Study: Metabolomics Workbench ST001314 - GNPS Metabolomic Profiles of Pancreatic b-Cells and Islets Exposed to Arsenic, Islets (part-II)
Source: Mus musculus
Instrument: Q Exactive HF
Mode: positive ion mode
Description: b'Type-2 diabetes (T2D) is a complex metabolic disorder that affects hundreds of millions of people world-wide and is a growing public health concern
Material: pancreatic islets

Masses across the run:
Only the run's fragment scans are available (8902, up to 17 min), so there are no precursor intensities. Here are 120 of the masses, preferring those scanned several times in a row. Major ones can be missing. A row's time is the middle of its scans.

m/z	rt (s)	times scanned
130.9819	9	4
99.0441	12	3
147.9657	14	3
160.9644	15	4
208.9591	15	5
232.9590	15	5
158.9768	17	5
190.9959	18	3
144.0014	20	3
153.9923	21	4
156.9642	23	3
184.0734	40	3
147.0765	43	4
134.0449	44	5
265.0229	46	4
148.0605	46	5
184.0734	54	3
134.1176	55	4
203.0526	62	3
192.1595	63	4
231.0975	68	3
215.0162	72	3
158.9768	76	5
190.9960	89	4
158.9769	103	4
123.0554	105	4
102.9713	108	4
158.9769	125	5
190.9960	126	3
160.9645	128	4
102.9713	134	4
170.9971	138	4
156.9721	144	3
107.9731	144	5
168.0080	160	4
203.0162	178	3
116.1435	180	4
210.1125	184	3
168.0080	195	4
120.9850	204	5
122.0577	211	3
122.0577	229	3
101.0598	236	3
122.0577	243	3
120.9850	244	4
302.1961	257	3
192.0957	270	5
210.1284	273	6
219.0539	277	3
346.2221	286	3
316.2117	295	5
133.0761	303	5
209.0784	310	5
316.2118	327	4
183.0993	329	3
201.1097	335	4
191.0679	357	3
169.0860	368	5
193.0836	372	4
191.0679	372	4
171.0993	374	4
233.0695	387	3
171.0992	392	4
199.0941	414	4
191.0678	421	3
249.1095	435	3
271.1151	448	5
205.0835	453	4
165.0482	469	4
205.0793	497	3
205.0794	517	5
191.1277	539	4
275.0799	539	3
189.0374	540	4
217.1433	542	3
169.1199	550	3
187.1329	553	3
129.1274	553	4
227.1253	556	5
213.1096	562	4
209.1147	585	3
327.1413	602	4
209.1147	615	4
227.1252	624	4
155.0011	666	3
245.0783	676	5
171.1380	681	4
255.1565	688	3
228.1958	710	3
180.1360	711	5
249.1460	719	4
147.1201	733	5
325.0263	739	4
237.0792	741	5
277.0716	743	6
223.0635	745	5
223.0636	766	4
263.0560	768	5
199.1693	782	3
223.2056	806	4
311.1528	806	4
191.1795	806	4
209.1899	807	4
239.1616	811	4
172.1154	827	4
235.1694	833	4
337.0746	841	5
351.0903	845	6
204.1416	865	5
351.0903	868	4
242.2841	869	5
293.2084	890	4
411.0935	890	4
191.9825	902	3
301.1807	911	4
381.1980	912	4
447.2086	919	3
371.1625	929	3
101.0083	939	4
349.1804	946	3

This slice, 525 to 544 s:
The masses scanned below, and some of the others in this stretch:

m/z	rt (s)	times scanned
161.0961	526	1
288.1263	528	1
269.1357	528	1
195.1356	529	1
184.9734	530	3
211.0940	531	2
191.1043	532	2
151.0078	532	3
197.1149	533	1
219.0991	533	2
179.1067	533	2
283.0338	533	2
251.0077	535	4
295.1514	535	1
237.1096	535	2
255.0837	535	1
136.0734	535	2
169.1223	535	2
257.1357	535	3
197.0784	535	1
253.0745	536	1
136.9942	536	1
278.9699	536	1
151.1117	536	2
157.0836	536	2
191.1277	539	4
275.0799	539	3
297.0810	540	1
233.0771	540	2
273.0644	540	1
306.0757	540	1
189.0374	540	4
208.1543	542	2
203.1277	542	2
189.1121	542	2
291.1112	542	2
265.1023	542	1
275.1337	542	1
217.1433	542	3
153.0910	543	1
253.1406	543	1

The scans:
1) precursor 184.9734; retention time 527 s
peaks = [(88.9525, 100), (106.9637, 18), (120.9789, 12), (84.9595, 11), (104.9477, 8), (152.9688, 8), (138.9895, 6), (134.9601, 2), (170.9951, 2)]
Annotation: Likely inorganic or metal-containing ion. (p = 0.80)

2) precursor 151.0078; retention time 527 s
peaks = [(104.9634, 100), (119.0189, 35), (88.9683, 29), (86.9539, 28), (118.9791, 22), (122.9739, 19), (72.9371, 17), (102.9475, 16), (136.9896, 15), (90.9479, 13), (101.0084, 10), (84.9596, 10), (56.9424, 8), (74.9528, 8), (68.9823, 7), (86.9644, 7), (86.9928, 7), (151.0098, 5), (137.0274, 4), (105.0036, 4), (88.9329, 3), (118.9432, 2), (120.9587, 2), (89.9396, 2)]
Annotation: Likely inorganic or metal-containing ion. (p = 0.80)

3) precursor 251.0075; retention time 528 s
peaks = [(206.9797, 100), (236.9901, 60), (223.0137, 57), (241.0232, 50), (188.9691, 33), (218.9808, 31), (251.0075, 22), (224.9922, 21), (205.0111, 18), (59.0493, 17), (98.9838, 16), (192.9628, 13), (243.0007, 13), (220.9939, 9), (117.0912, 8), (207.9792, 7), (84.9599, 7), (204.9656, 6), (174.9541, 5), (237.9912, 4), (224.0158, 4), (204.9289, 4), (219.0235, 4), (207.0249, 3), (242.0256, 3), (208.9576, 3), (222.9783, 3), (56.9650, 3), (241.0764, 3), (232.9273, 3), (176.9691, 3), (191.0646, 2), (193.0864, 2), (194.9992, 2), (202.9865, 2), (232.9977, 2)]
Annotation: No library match. No formula scored well. Mass differences fit CH4O to 218.9808.

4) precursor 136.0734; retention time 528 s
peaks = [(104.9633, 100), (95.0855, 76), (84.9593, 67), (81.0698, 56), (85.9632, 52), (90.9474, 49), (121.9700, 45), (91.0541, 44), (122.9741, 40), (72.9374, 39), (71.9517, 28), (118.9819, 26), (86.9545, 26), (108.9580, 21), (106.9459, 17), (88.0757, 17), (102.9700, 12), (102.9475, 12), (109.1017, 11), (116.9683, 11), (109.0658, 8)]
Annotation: Likely inorganic or metal-containing ion. (p = 0.80)

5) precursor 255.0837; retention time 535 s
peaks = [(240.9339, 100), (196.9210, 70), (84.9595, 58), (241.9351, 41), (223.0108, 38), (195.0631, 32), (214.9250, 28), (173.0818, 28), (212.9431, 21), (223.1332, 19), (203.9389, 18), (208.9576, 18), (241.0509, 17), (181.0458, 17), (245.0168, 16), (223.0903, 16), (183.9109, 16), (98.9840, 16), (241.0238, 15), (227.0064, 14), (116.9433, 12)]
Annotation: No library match. No formula scored well. Mass differences fit C2H4O2 to 195.0631.

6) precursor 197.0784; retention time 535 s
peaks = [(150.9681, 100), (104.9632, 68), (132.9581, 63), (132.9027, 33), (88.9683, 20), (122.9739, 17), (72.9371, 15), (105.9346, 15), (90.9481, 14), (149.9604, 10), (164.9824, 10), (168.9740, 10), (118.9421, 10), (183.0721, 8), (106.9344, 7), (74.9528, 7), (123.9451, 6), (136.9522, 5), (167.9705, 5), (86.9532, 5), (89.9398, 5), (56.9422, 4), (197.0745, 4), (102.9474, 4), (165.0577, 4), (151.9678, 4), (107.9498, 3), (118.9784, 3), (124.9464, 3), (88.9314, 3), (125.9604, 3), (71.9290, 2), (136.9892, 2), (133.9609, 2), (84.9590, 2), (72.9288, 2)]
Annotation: Likely inorganic or metal-containing ion. (p = 0.80)

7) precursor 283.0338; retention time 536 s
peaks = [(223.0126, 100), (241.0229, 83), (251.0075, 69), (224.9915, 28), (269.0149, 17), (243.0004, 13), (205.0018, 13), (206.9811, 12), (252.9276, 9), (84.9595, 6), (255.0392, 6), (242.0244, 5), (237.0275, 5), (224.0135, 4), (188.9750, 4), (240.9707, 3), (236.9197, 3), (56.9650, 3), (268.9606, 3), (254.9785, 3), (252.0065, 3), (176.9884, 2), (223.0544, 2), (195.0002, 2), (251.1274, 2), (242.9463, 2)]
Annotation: Likely metal adduct ion. (p = 0.59)

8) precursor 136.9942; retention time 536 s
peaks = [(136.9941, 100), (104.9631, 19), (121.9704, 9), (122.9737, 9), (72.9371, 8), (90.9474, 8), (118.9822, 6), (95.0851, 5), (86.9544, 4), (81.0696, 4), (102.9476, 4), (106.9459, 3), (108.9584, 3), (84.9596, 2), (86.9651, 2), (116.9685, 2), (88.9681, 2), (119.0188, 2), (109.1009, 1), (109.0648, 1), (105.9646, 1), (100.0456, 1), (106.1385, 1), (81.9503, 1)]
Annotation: Likely inorganic or metal-containing ion. (p = 0.80)

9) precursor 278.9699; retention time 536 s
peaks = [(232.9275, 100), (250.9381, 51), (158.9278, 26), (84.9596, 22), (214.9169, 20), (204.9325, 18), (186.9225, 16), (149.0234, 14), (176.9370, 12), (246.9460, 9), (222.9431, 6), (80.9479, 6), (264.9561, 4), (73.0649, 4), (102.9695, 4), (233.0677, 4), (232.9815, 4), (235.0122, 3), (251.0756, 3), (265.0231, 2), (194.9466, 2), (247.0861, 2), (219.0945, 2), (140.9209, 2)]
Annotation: Likely inorganic or metal-containing ion. (p = 0.80)

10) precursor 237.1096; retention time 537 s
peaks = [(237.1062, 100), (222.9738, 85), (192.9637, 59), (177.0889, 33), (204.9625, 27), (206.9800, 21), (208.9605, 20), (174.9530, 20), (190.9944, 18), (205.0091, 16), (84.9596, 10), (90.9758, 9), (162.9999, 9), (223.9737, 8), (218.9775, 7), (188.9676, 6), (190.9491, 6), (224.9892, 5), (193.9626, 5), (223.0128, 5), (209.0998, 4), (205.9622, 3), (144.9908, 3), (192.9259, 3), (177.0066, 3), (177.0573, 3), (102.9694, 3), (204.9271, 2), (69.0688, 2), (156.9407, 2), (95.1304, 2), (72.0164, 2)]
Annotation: Likely inorganic or metal-containing ion. This scan alone may not settle the call. (p = 0.78)

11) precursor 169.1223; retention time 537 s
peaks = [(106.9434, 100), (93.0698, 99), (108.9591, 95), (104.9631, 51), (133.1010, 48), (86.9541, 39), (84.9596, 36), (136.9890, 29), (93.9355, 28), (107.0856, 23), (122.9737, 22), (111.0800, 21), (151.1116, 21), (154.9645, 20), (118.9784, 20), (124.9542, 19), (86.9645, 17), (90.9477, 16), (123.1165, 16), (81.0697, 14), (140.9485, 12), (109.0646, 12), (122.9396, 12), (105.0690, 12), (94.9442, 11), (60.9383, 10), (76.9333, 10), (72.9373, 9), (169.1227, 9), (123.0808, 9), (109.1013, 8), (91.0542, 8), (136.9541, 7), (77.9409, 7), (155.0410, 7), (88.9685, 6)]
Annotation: Assigned product ions: 133.1010 C10H13+, 111.0800 C7H11O+, 107.0856 C8H11+, 93.0698 C7H9+. C10H17O2+; most likely C10H16O2 as [M+H]+. No structure assigned. Some main peaks are unassigned, so the spectrum may be mixed.

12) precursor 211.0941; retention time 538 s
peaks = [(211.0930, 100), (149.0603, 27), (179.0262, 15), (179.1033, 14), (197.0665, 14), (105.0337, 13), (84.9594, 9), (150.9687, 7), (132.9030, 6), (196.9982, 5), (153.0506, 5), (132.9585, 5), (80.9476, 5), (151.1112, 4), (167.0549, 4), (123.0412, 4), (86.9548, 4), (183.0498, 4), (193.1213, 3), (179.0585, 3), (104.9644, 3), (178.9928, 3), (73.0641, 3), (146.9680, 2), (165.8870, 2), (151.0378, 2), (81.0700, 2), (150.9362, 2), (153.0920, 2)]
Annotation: The ion is C9H16NaO4+. This ion alone may not settle the call.

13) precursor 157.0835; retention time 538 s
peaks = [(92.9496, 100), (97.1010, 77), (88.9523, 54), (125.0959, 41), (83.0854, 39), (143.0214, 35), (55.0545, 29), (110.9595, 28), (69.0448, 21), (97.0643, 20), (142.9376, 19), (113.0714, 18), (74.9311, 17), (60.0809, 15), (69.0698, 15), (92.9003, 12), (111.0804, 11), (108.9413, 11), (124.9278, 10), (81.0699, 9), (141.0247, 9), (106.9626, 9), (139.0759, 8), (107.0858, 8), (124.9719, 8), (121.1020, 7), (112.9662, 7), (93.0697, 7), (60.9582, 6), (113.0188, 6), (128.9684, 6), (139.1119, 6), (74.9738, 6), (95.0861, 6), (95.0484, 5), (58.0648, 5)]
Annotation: Ion formula probably C6H14NaO3+. The call may need more than this one scan.

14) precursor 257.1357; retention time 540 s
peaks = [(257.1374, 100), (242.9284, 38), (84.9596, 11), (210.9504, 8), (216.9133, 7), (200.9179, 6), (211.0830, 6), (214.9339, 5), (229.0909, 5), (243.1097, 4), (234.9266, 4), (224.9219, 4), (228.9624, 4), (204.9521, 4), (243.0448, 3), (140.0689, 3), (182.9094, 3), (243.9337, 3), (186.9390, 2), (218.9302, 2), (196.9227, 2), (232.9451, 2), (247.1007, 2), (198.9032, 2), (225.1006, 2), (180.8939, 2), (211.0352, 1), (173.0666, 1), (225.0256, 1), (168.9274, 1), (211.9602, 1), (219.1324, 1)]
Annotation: Likely inorganic or metal-containing ion. (p = 0.80)

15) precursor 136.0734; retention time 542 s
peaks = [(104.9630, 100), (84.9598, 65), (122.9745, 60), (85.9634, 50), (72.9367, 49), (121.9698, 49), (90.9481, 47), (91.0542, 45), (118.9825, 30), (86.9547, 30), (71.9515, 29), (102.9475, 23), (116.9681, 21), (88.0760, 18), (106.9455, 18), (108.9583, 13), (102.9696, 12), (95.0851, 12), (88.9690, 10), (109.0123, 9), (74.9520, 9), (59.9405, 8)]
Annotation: Likely inorganic or metal-containing ion. (p = 0.80)

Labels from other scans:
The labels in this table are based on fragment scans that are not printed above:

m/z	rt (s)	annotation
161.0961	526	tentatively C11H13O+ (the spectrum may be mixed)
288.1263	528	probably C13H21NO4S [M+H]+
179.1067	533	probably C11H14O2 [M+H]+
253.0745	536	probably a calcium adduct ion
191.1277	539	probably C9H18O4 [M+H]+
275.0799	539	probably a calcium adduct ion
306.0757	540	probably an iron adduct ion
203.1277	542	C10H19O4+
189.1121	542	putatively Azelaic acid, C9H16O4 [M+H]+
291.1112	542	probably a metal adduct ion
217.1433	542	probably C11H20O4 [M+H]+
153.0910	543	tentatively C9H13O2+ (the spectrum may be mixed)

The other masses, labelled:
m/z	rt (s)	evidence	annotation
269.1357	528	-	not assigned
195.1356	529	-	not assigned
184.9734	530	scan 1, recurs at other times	probably an inorganic or metal-containing ion (perhaps background, or a peak's tail)
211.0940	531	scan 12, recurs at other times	probably C9H16NaO4+ (perhaps background, or a peak's tail)
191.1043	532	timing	probably [M+Na]+ of the molecule that gives 169.1223 (C10H16O2)
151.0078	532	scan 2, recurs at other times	probably an inorganic or metal-containing ion (perhaps background, or a peak's tail)
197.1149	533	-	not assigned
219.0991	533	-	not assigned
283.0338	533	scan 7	probably a metal adduct ion
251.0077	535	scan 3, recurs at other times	not assigned (perhaps background, or a peak's tail)
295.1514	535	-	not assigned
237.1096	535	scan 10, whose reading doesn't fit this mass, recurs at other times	not assigned (perhaps background, or a peak's tail)
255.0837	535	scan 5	not assigned
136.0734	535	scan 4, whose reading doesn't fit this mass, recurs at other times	not assigned (perhaps background, or a peak's tail)
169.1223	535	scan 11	probably C10H16O2 [M+H]+ (the spectrum may be mixed)
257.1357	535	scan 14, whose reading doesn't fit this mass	not assigned
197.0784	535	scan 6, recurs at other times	probably an inorganic or metal-containing ion (perhaps background, or a peak's tail)
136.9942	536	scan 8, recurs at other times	probably an inorganic or metal-containing ion (perhaps background, or a peak's tail)
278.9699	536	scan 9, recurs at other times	probably an inorganic or metal-containing ion (perhaps background, or a peak's tail)
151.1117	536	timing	probably [M+H-H2O]+ of the molecule that gives 169.1223 (C10H16O2)
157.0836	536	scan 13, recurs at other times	tentatively C6H14NaO3+ (perhaps background, or a peak's tail)
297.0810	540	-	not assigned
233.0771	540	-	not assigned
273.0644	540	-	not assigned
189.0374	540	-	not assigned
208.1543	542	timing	probably [M+NH4]+ of the molecule that gives 191.1277 (C9H18O4)
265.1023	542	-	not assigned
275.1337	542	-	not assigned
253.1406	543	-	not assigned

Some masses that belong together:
- At 535 s, 3 masses probably come from one molecule, C10H16O2: 169.1223 [M+H]+, 191.1043 [M+Na]+ and 151.1117 [M+H-H2O]+.
- At 539 s, 2 masses probably come from one molecule, C9H18O4: 191.1277 [M+H]+ and 208.1543 [M+NH4]+.